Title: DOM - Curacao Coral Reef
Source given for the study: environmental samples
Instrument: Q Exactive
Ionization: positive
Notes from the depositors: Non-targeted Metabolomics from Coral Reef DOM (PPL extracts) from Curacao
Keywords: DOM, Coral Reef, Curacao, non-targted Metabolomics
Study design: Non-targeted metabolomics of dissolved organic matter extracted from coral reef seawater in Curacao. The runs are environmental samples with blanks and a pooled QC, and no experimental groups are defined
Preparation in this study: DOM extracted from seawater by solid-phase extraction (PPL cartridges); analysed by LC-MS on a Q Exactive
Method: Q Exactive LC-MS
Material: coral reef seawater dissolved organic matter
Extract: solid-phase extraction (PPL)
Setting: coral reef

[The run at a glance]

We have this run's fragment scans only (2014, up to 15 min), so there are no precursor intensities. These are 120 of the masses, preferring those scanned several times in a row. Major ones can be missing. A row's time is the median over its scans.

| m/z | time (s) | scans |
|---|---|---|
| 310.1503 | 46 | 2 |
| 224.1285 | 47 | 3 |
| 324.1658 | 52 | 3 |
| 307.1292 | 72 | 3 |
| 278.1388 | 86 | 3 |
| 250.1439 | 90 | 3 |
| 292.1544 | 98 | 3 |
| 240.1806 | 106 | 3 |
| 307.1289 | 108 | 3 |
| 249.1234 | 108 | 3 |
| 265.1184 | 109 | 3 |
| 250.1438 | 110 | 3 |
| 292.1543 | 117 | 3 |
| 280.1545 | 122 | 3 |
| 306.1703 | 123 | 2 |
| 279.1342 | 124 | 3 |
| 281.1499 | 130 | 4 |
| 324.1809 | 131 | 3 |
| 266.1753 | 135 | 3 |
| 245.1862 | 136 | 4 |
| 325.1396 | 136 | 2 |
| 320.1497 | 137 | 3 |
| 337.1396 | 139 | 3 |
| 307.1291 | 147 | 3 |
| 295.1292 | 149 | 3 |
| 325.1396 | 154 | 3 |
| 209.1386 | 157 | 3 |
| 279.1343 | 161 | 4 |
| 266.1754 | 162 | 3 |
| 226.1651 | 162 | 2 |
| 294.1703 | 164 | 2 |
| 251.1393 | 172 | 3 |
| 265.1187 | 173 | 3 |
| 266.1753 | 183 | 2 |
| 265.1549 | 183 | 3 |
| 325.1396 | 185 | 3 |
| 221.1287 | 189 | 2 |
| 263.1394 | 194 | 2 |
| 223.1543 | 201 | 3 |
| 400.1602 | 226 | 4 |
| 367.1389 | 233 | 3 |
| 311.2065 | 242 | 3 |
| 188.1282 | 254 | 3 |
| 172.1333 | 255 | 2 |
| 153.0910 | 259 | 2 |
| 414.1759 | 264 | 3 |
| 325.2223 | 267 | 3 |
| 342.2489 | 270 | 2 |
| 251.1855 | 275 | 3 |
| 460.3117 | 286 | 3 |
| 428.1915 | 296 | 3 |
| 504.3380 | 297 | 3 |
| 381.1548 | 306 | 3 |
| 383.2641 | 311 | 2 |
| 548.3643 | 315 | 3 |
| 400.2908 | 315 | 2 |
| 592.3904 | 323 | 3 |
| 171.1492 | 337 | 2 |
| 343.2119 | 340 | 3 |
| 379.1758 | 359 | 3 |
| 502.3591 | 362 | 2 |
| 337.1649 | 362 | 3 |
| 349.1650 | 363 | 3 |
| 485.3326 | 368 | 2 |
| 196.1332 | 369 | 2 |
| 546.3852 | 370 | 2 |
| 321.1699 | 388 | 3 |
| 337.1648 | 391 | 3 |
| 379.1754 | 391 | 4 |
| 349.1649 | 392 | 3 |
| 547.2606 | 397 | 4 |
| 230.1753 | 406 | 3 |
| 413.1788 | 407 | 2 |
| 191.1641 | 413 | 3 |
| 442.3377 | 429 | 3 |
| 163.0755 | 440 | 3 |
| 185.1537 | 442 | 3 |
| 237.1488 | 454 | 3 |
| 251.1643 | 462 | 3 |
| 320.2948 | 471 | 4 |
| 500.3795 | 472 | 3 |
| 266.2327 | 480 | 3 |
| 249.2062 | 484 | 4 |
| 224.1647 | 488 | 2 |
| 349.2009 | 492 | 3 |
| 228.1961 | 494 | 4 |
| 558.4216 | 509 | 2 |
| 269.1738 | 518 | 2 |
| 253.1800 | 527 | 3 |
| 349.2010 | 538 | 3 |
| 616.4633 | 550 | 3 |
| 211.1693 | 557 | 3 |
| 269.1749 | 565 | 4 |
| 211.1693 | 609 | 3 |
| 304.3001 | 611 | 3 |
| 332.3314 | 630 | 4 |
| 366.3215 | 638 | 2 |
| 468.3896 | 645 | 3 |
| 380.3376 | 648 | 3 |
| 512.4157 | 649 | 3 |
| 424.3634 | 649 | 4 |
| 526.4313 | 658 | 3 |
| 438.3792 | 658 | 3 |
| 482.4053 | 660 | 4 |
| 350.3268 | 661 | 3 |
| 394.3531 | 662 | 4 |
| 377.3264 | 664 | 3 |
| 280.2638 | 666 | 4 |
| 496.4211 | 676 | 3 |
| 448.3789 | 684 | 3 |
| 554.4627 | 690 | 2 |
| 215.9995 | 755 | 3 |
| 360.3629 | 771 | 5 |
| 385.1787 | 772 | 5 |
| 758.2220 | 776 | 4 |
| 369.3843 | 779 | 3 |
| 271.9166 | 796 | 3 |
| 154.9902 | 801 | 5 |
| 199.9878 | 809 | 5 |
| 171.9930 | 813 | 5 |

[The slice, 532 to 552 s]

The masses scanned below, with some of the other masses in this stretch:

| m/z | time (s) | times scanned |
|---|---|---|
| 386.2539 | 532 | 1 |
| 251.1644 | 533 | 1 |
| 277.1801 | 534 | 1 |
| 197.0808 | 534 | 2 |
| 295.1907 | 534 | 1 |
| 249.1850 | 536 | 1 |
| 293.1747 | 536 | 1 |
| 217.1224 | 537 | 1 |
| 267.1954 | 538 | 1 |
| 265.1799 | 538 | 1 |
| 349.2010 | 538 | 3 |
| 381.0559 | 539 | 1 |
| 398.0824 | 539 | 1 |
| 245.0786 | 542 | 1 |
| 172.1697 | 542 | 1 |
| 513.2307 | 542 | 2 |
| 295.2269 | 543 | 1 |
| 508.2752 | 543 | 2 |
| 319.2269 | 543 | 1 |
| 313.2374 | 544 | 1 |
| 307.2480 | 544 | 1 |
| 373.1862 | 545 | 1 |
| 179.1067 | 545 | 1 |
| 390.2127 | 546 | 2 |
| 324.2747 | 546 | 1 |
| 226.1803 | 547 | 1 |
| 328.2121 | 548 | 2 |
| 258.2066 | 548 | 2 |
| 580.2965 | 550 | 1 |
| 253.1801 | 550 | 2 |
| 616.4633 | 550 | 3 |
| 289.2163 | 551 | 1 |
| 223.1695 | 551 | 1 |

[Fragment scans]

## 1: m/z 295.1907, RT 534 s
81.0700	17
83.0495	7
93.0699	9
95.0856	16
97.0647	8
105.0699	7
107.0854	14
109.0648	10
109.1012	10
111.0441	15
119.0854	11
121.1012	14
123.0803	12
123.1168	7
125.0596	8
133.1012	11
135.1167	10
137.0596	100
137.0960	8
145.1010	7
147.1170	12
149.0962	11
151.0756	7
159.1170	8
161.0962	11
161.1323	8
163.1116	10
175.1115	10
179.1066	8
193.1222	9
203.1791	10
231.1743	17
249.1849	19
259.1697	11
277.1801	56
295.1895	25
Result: Likely formula C17H26O4 ([M+H]+, ion C17H27O4+).
Annotated peaks:
81.0700: C6H9+
83.0495: C5H7O+
93.0699: C7H9+
95.0856: C7H11+
97.0647: C6H9O+ (C11H18O3 lost)
105.0699: C8H9+ (C9H18O4 lost)
107.0854: C8H11+ (C9H16O4 lost)
109.0648: C7H9O+ (C10H18O3 lost)
109.1012: C8H13+ (C9H14O4 lost)
111.0441: C6H7O2+ (C11H20O2 lost)
119.0854: C9H11+ (C8H16O4 lost)
121.1012: C9H13+ (C8H14O4 lost)
123.0803: C8H11O+ (C9H16O3 lost)
123.1168: C9H15+ (C8H12O4 lost)
125.0596: C7H9O2+ (C10H18O2 lost)
133.1012: C10H13+ (C7H14O4 lost)
135.1167: C10H15+ (C7H12O4 lost)
137.0596: C8H9O2+ (C9H18O2 lost)
137.0960: C9H13O+ (C8H14O3 lost)
145.1010: C11H13+ (C6H14O4 lost)
147.1170: C11H15+ (C6H12O4 lost)
149.0962: C10H13O+ (C7H14O3 lost)
151.0756: C9H11O2+ (C8H16O2 lost)
159.1170: C12H15+ (C5H12O4 lost)
161.0962: C11H13O+ (C6H14O3 lost)
161.1323: C12H17+ (C5H10O4 lost)
163.1116: C11H15O+ (C6H12O3 lost)
175.1115: C12H15O+ (C5H12O3 lost)
179.1066: C11H15O2+ (C6H12O2 lost)
193.1222: C12H17O2+ (C5H10O2 lost)
203.1791: C15H23+ (C2H4O4 lost)
231.1743: C16H23O+ (CH2O2 + H2O lost)
249.1849: C16H25O2+ (CH2O2 lost)
259.1697: C17H23O2+ (2 H2O lost)
277.1801: C17H25O3+ (H2O lost)
295.1895: C17H27O4+ precursor

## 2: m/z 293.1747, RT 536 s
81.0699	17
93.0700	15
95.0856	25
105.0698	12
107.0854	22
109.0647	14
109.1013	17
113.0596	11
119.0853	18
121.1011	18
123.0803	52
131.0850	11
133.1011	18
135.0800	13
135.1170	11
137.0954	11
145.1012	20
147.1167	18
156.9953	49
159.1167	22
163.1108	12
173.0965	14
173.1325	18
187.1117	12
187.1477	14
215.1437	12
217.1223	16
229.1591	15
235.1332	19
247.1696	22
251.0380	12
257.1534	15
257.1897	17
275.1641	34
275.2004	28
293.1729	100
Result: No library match. No formula scored well. Neutral losses: H2O to 275.1641, CH2O2 to 247.1696, CH2O2 + H2O to 229.1591, C6H10O4 to 147.1167. Small ions: 173.1325 C13H17+, 159.1167 C12H15+, 147.1167 C11H15+, 145.1012 C11H13+, 135.1170 C10H15+, 135.0800 C9H11O+, 133.1011 C10H13+, 131.0850 C10H11+, 123.0803 C8H11O+, 121.1011 C9H13+, 119.0853 C9H11+, 113.0596 C6H9O2+, 109.1013 C8H13+, 109.0647 C7H9O+, 107.0854 C8H11+, 105.0698 C8H9+, 95.0856 C7H11+, 93.0700 C7H9+, 81.0699 C6H9+.

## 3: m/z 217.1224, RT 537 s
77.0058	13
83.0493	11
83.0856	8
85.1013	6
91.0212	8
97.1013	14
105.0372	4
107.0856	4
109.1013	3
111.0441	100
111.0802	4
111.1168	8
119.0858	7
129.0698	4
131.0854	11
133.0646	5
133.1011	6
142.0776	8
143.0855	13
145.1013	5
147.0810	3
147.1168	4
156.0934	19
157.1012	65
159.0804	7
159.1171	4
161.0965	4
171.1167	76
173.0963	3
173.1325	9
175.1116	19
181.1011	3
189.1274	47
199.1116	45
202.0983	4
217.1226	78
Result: Ion formula C14H17O2+; adduct and structure open.
Annotated peaks:
83.0493: C5H7O+ (C9H10O lost)
83.0856: C6H11+ (C8H6O2 lost)
85.1013: C6H13+ (C8H4O2 lost)
97.1013: C7H13+ (C7H4O2 lost)
111.0441: C6H7O2+ (C8H10 lost)
111.0802: C7H11O+ (C7H6O lost)
119.0858: C9H11+ (C5H6O2 lost)
131.0854: C10H11+ (C4H6O2 lost)
133.0646: C9H9O+ (C5H8O lost)
133.1011: C10H13+ (C4H4O2 lost)
143.0855: C11H11+ (C3H6O2 lost)
145.1013: C11H13+ (C3H4O2 lost)
147.1168: C11H15+ (C3H2O2 lost)
156.0934: C12H12+•
157.1012: C12H13+ (C2H4O2 lost)
159.0804: C11H11O+ (C3H6O lost)
171.1167: C13H15+ (CH2O2 lost)
173.1325: C13H17+ (CO2 lost)
175.1116: C12H15O+ (C2H2O lost)
189.1274: C13H17O+ (CO lost)
199.1116: C14H15O+ (H2O lost)
217.1226: C14H17O2+ precursor

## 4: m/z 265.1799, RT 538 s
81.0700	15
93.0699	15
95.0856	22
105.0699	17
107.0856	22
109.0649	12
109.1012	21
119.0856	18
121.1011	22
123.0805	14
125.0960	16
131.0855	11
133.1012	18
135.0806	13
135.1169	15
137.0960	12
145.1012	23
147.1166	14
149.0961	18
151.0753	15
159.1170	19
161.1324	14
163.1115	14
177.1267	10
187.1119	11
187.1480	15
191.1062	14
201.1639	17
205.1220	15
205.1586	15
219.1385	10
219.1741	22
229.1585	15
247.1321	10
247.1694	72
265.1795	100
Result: Ion formula C16H25O3+; adduct and structure open.
Annotated peaks:
81.0700: C6H9+ (C10H16O3 lost)
93.0699: C7H9+ (C9H16O3 lost)
95.0856: C7H11+ (C9H14O3 lost)
105.0699: C8H9+ (C8H16O3 lost)
107.0856: C8H11+ (C8H14O3 lost)
109.0649: C7H9O+ (C9H16O2 lost)
109.1012: C8H13+ (C8H12O3 lost)
119.0856: C9H11+ (C7H14O3 lost)
121.1011: C9H13+ (C7H12O3 lost)
123.0805: C8H11O+ (C8H14O2 lost)
125.0960: C8H13O+ (C8H12O2 lost)
131.0855: C10H11+ (C6H14O3 lost)
133.1012: C10H13+ (C6H12O3 lost)
135.0806: C9H11O+ (C7H14O2 lost)
135.1169: C10H15+ (C6H10O3 lost)
137.0960: C9H13O+ (C7H12O2 lost)
145.1012: C11H13+ (C5H12O3 lost)
147.1166: C11H15+ (C5H10O3 lost)
149.0961: C10H13O+ (C6H12O2 lost)
151.0753: C9H11O2+ (C7H14O lost)
159.1170: C12H15+ (C4H10O3 lost)
161.1324: C12H17+ (C4H8O3 lost)
163.1115: C11H15O+ (C5H10O2 lost)
177.1267: C12H17O+ (C4H8O2 lost)
187.1119: C13H15O+
187.1480: C14H19+ (C2H6O3 lost)
191.1062: C12H15O2+ (C4H10O lost)
201.1639: C15H21+ (CH2O2 + H2O lost)
205.1220: C13H17O2+ (C3H8O lost)
205.1586: C14H21O+ (C2H4O2 lost)
219.1385: C14H19O2+ (C2H6O lost)
219.1741: C15H23O+ (CH2O2 lost)
229.1585: C16H21O+ (2 H2O lost)
247.1694: C16H23O2+ (H2O lost)
265.1795: C16H25O3+ precursor

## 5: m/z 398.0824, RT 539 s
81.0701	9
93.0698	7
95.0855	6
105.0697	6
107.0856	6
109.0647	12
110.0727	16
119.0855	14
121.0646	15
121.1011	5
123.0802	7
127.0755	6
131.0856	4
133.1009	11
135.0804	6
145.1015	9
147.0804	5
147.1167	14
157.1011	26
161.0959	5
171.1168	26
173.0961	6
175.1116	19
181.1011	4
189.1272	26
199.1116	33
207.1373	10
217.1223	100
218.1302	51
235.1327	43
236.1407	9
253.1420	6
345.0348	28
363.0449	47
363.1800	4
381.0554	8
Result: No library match. Tentative formulas, best first: C17H21NO6PS+, score 0.40. Neutral losses: H2O + NH3 to 363.0449. Small ions: 171.1168 C13H15+, 157.1011 C12H13+, 147.1167 C11H15+, 145.1015 C11H13+, 135.0804 C9H11O+, 133.1009 C10H13+, 127.0755 C7H11O2+, 123.0802 C8H11O+, 121.0646 C8H9O+, 119.0855 C9H11+, 109.0647 C7H9O+, 107.0856 C8H11+, 105.0697 C8H9+, 95.0855 C7H11+, 93.0698 C7H9+, 81.0701 C6H9+.

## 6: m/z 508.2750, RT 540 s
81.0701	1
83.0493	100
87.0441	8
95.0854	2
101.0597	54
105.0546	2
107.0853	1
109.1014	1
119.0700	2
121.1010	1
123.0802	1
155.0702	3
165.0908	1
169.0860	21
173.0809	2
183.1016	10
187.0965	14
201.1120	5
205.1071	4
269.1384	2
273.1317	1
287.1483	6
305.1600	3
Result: Likely formula C23H38O11 ([M+NH4]+, ion C23H42NO11+). Class: Carboxylic acids and derivatives.
Annotated peaks:
83.0493: C5H7O+
87.0441: C4H7O2+
101.0597: C5H9O2+
169.0860: C9H13O3+
183.1016: C10H15O3+
187.0965: C9H15O4+
201.1120: C10H17O4+
205.1071: C9H17O5+
287.1483: C14H23O6+

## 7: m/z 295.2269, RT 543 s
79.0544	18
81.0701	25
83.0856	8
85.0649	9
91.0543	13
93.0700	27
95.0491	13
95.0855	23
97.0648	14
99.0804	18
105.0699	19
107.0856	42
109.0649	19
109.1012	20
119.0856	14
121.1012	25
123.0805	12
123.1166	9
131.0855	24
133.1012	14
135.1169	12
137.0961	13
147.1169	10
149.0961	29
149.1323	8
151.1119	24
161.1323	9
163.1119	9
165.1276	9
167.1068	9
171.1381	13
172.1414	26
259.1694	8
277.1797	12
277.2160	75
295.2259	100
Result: Ion formula C18H31O3+; adduct and structure open.
Annotated peaks:
79.0544: C6H7+
81.0701: C6H9+
83.0856: C6H11+
85.0649: C5H9O+
91.0543: C7H7+
93.0700: C7H9+
95.0491: C6H7O+
95.0855: C7H11+
97.0648: C6H9O+ (C12H22O2 lost)
99.0804: C6H11O+ (C12H20O2 lost)
105.0699: C8H9+ (C10H22O3 lost)
107.0856: C8H11+ (C10H20O3 lost)
109.0649: C7H9O+ (C11H22O2 lost)
109.1012: C8H13+ (C10H18O3 lost)
119.0856: C9H11+ (C9H20O3 lost)
121.1012: C9H13+ (C9H18O3 lost)
123.0805: C8H11O+ (C10H20O2 lost)
123.1166: C9H15+ (C9H16O3 lost)
131.0855: C10H11+
133.1012: C10H13+ (C8H18O3 lost)
135.1169: C10H15+ (C8H16O3 lost)
137.0961: C9H13O+ (C9H18O2 lost)
147.1169: C11H15+ (C7H16O3 lost)
149.0961: C10H13O+ (C8H18O2 lost)
149.1323: C11H17+ (C7H14O3 lost)
151.1119: C10H15O+ (C8H16O2 lost)
161.1323: C12H17+ (C6H14O3 lost)
163.1119: C11H15O+ (C7H16O2 lost)
165.1276: C11H17O+ (C7H14O2 lost)
167.1068: C10H15O2+ (C8H16O lost)
171.1381: C10H19O2+ (C8H12O lost)
277.2160: C18H29O2+ (H2O lost)
295.2259: C18H31O3+ precursor

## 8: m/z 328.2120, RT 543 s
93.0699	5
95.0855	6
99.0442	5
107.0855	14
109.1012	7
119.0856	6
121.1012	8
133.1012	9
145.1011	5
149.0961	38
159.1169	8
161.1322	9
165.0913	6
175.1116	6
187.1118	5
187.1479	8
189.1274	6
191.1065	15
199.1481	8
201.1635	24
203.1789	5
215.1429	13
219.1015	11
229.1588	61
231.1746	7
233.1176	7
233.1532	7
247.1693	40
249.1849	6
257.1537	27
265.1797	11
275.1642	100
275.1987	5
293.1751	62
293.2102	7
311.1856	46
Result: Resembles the [M+NH4]+ spectrum of Isolactarorufin (CC1(C)CC2C(C1)C(C)(O)C13CC1(COC3=O)C2O, m/z 284.1856); the precursor differs by +C2H4O. So [M+NH4]+ of C17H26O5. The formula is firmer than the structure.
Annotated peaks:
93.0699: C7H9+
95.0855: C7H11+
99.0442: C5H7O2+
107.0855: C8H11+
119.0856: C9H11+
121.1012: C9H13+
133.1012: C10H13+ (C7H17NO5 lost)
145.1011: C11H13+
149.0961: C10H13O+ (C7H17NO4 lost)
159.1169: C12H15+
161.1322: C12H17+ (C5H13NO5 lost)
165.0913: C10H13O2+ (C7H17NO3 lost)
175.1116: C12H15O+
215.1429: C15H19O+
229.1588: C16H21O+
233.1532: C15H21O2+
247.1693: C16H23O2+
257.1537: C17H21O2+
265.1797: C16H25O3+ (CH5NO2 lost)
275.1642: C17H23O3+ (2 H2O + NH3 lost)
293.1751: C17H25O4+ (H2O + NH3 lost)
311.1856: C17H27O5+ (NH3 lost)

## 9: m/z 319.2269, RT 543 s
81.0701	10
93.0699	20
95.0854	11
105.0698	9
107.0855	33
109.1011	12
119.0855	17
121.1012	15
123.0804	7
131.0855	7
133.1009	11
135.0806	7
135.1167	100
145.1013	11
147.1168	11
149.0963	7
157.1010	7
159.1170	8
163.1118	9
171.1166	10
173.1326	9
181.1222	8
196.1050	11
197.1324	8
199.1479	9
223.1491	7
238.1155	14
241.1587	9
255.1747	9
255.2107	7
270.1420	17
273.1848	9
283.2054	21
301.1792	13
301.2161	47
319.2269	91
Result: Ion formula C20H31O3+; adduct and structure open.
Annotated peaks:
81.0701: C6H9+
93.0699: C7H9+
95.0854: C7H11+
105.0698: C8H9+
107.0855: C8H11+
109.1011: C8H13+
119.0855: C9H11+
121.1012: C9H13+ (C11H18O3 lost)
123.0804: C8H11O+ (C12H20O2 lost)
131.0855: C10H11+ (C10H20O3 lost)
133.1009: C10H13+ (C10H18O3 lost)
135.0806: C9H11O+ (C11H20O2 lost)
135.1167: C10H15+ (C10H16O3 lost)
145.1013: C11H13+ (C9H18O3 lost)
147.1168: C11H15+ (C9H16O3 lost)
149.0963: C10H13O+ (C10H18O2 lost)
157.1010: C12H13+ (C8H18O3 lost)
159.1170: C12H15+ (C8H16O3 lost)
163.1118: C11H15O+ (C9H16O2 lost)
171.1166: C13H15+ (C7H16O3 lost)
173.1326: C13H17+ (C7H14O3 lost)
181.1222: C11H17O2+ (C9H14O lost)
199.1479: C15H19+ (C5H12O3 lost)
241.1587: C17H21O+
255.1747: C18H23O+
255.2107: C19H27+ (CH2O2 + H2O lost)
273.1848: C18H25O2+ (C2H6O lost)
283.2054: C20H27O+ (2 H2O lost)
301.2161: C20H29O2+ (H2O lost)
319.2269: C20H31O3+ precursor

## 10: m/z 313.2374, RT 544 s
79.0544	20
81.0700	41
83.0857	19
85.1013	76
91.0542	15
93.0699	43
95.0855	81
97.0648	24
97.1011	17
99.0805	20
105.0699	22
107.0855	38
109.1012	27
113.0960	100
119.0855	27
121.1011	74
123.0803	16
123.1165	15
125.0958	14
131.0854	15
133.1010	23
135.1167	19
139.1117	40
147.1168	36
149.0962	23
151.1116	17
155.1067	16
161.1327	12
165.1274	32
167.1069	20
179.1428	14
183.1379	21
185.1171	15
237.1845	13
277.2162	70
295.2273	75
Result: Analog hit: FA 18:2;O3 | [M+H-H2O]+ | delta +2.0157 | +H2. That gives C18H33O4+. The scaffold is a hypothesis.
Annotated peaks:
79.0544: C6H7+
81.0700: C6H9+
83.0857: C6H11+
85.1013: C6H13+
91.0542: C7H7+
93.0699: C7H9+
95.0855: C7H11+
97.0648: C6H9O+
97.1011: C7H13+
99.0805: C6H11O+
105.0699: C8H9+
107.0855: C8H11+
109.1012: C8H13+
113.0960: C7H13O+
119.0855: C9H11+
121.1011: C9H13+ (C9H20O4 lost)
123.0803: C8H11O+ (C10H22O3 lost)
123.1165: C9H15+ (C9H18O4 lost)
125.0958: C8H13O+ (C10H20O3 lost)
131.0854: C10H11+
133.1010: C10H13+
135.1167: C10H15+ (C8H18O4 lost)
139.1117: C9H15O+ (C9H18O3 lost)
147.1168: C11H15+
149.0962: C10H13O+
151.1116: C10H15O+ (C8H18O3 lost)
161.1327: C12H17+
165.1274: C11H17O+ (C7H16O3 lost)
179.1428: C12H19O+ (C6H14O3 lost)
237.1845: C15H25O2+ (C3H8O2 lost)
277.2162: C18H29O2+ (2 H2O lost)
295.2273: C18H31O3+ (H2O lost)

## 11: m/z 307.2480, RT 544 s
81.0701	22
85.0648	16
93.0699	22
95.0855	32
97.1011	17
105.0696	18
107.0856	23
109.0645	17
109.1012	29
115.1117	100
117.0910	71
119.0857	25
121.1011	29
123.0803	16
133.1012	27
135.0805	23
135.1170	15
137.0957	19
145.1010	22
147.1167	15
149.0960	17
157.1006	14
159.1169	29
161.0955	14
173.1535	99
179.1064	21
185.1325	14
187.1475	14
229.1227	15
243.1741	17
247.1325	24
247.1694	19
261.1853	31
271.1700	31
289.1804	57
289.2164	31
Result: Likely formula C16H34O5 ([M+H]+, ion C16H35O5+). Class: Organooxygen compounds.
Annotated peaks:
81.0701: C6H9+
85.0648: C5H9O+
93.0699: C7H9+
95.0855: C7H11+
97.1011: C7H13+
105.0696: C8H9+
107.0856: C8H11+
109.0645: C7H9O+
109.1012: C8H13+
115.1117: C7H15O+ (C9H20O4 lost)
117.0910: C6H13O2+ (C10H22O3 lost)
119.0857: C9H11+
121.1011: C9H13+
123.0803: C8H11O+
133.1012: C10H13+
135.0805: C9H11O+
135.1170: C10H15+
137.0957: C9H13O+
145.1010: C11H13+
147.1167: C11H15+
149.0960: C10H13O+
159.1169: C12H15+
173.1535: C10H21O2+ (C6H14O3 lost)

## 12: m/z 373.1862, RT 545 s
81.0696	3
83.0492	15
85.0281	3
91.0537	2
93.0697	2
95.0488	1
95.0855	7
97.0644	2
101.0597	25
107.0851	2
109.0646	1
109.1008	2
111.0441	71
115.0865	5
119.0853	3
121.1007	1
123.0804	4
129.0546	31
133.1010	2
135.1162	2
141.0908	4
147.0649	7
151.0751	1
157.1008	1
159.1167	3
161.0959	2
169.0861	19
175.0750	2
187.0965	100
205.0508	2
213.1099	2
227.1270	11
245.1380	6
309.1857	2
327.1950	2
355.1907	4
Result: Possibly a dimer of the ion at 187.0965. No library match. Tentative formulas, best first: C18H29O8+, score 0.86. Assuming C18H29O8+: fragments: 245.1380 C12H21O5+, 227.1270 C12H19O4+, 187.0965 C9H15O4+, 169.0861 C9H13O3+, 147.0649 C6H11O4+, 129.0546 C6H9O3+, 123.0804 C8H11O+, 111.0441 C6H7O2+, 101.0597 C5H9O2+, 95.0855 C7H11+, 83.0492 C5H7O+. Neutral losses: C6H10O4 to 227.1270.

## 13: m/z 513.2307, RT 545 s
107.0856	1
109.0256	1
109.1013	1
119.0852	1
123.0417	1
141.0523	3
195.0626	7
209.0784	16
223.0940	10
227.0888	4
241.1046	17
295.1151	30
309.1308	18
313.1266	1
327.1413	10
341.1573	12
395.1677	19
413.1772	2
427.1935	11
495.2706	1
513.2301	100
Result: Comes out with scan 6, and together they fit one molecule, C23H38O11, as [M+NH4]+ there and [M+Na]+ here. So this ion is probably C23H38NaO11+.
Annotated peaks:
123.0417: C5H8NaO2+
141.0523: C5H10NaO3+
195.0626: C8H12NaO4+
209.0784: C9H14NaO4+
223.0940: C10H16NaO4+
227.0888: C9H16NaO5+
241.1046: C10H18NaO5+
295.1151: C13H20NaO6+
309.1308: C14H22NaO6+
327.1413: C14H24NaO7+ (C9H14O4 lost)
341.1573: C15H26NaO7+ (C8H12O4 lost)
395.1677: C18H28NaO8+ (C5H10O3 lost)
413.1772: C18H30NaO9+ (C5H8O2 lost)
427.1935: C19H32NaO9+ (C4H6O2 lost)
513.2301: C23H38NaO11+ precursor

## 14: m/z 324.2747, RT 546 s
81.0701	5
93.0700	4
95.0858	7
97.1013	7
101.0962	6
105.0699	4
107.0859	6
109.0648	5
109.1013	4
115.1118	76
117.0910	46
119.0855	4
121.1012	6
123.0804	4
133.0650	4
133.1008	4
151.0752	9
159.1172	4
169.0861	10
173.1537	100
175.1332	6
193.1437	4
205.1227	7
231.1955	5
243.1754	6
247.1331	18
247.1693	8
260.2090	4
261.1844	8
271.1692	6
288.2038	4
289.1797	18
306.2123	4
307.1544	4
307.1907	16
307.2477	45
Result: Appears at about the same time as scan 11, and together they fit one molecule, C16H34O5, as [M+H]+ there and [M+NH4]+ here. That would make the ion C16H38NO5+.
Annotated peaks:
81.0701: C6H9+
95.0858: C7H11+
97.1013: C7H13+
101.0962: C6H13O+
105.0699: C8H9+
107.0859: C8H11+
109.0648: C7H9O+
115.1118: C7H15O+
117.0910: C6H13O2+
119.0855: C9H11+
121.1012: C9H13+
123.0804: C8H11O+
133.1008: C10H13+
159.1172: C12H15+
173.1537: C10H21O2+
175.1332: C9H19O3+
193.1437: C9H21O4+ (C7H17NO lost)
231.1955: C13H27O3+
307.2477: C16H35O5+ (NH3 lost)
Chance of each structure for C16H34O5 [M+NH4]+:
CCCCOCC(C)OCC(C)OCC(C)OCC(C)O (0.45)
3-[3-[3-(3-butoxypropoxy)propoxy]propoxy]propan-1-ol, CCCCOCCCOCCCOCCCOCCCO (0.16)
2-[2-[2-(2-butoxypropoxy)propoxy]propoxy]propan-1-ol, CCCCOC(C)COC(C)COC(C)COC(C)CO (0.04)
none of these (0.35)

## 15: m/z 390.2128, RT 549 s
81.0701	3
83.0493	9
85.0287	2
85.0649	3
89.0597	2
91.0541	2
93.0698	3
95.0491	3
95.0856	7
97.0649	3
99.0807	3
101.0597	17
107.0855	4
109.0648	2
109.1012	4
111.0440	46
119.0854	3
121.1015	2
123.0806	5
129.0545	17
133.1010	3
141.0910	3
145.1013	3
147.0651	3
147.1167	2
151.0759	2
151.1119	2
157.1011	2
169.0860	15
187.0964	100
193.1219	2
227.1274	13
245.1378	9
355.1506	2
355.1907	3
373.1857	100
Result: Ion formula C18H32NO8+; adduct and structure open. Class: Carboxylic acids and derivatives.
Annotated peaks:
83.0493: C5H7O+
95.0856: C7H11+
101.0597: C5H9O2+
111.0440: C6H7O2+
123.0806: C8H11O+
129.0545: C6H9O3+
169.0860: C9H13O3+
187.0964: C9H15O4+
227.1274: C12H19O4+ (C6H13NO4 lost)
245.1378: C12H21O5+ (C6H11NO3 lost)
373.1857: C18H29O8+ (NH3 lost)

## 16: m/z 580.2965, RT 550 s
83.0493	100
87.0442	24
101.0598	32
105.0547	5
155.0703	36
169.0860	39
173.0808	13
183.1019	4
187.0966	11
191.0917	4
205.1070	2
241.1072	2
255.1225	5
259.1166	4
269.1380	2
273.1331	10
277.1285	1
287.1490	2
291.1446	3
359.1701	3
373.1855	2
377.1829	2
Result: Likely formula C26H42O13 ([M+NH4]+, ion C26H46NO13+).
Annotated peaks:
83.0493: C5H7O+
87.0442: C4H7O2+
101.0598: C5H9O2+
105.0547: C4H9O3+
155.0703: C8H11O3+
169.0860: C9H13O3+
173.0808: C8H13O4+
183.1019: C10H15O3+
187.0966: C9H15O4+
191.0917: C8H15O5+
255.1225: C13H19O5+
273.1331: C13H21O6+

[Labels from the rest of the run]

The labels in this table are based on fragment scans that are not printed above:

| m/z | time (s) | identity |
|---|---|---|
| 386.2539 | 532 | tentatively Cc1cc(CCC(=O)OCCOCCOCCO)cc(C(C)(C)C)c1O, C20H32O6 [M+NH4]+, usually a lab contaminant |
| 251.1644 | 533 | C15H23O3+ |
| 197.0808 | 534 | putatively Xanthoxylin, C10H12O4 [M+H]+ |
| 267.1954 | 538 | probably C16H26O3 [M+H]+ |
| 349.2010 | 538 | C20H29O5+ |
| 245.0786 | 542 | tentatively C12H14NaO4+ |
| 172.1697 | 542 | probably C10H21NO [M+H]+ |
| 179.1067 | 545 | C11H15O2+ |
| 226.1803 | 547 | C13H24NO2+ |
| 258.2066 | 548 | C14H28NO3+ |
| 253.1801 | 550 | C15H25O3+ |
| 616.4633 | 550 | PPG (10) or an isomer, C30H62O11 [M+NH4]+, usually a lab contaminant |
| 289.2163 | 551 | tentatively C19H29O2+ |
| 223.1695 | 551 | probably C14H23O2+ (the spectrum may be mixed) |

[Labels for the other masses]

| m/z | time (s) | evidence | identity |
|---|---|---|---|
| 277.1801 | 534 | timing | probably [M+H-H2O]+ of the molecule that gives 295.1907 (C17H26O4) |
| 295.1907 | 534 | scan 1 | probably C17H26O4 [M+H]+ |
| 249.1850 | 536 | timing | probably [M+H-H2O]+ of the molecule that gives 267.1954 (C16H26O3) |
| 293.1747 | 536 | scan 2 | unknown |
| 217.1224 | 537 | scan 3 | C14H17O2+ |
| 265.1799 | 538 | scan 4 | C16H25O3+ |
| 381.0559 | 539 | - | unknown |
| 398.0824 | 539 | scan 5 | unknown |
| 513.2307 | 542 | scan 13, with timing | probably [M+Na]+ of the molecule that gives 508.2752 (C23H38O11) |
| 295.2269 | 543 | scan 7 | C18H31O3+ |
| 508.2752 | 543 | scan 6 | probably C23H38O11 [M+NH4]+ |
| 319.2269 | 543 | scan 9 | C20H31O3+ |
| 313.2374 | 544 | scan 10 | C18H33O4+ |
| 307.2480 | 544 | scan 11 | probably C16H34O5 [M+H]+ |
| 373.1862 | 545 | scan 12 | unknown |
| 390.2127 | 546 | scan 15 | C18H32NO8+ |
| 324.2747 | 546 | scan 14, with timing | probably [M+NH4]+ of the molecule that gives 307.2480 (C16H34O5) |
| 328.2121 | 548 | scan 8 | probably C17H26O5 [M+NH4]+ |
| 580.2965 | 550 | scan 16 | probably C26H42O13 [M+NH4]+ |

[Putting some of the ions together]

- At 534 s, 2 masses probably come from one molecule, C17H26O4: 295.1907 [M+H]+ and 277.1801 [M+H-H2O]+.
- At 538 s, 2 masses probably come from one molecule, C16H26O3: 267.1954 [M+H]+ and 249.1850 [M+H-H2O]+.
- At 543 s, 2 masses probably come from one molecule, C23H38O11: 508.2752 [M+NH4]+ and 513.2307 [M+Na]+.
- At 544 s, 2 masses probably come from one molecule, C16H34O5: 307.2480 [M+H]+ and 324.2747 [M+NH4]+.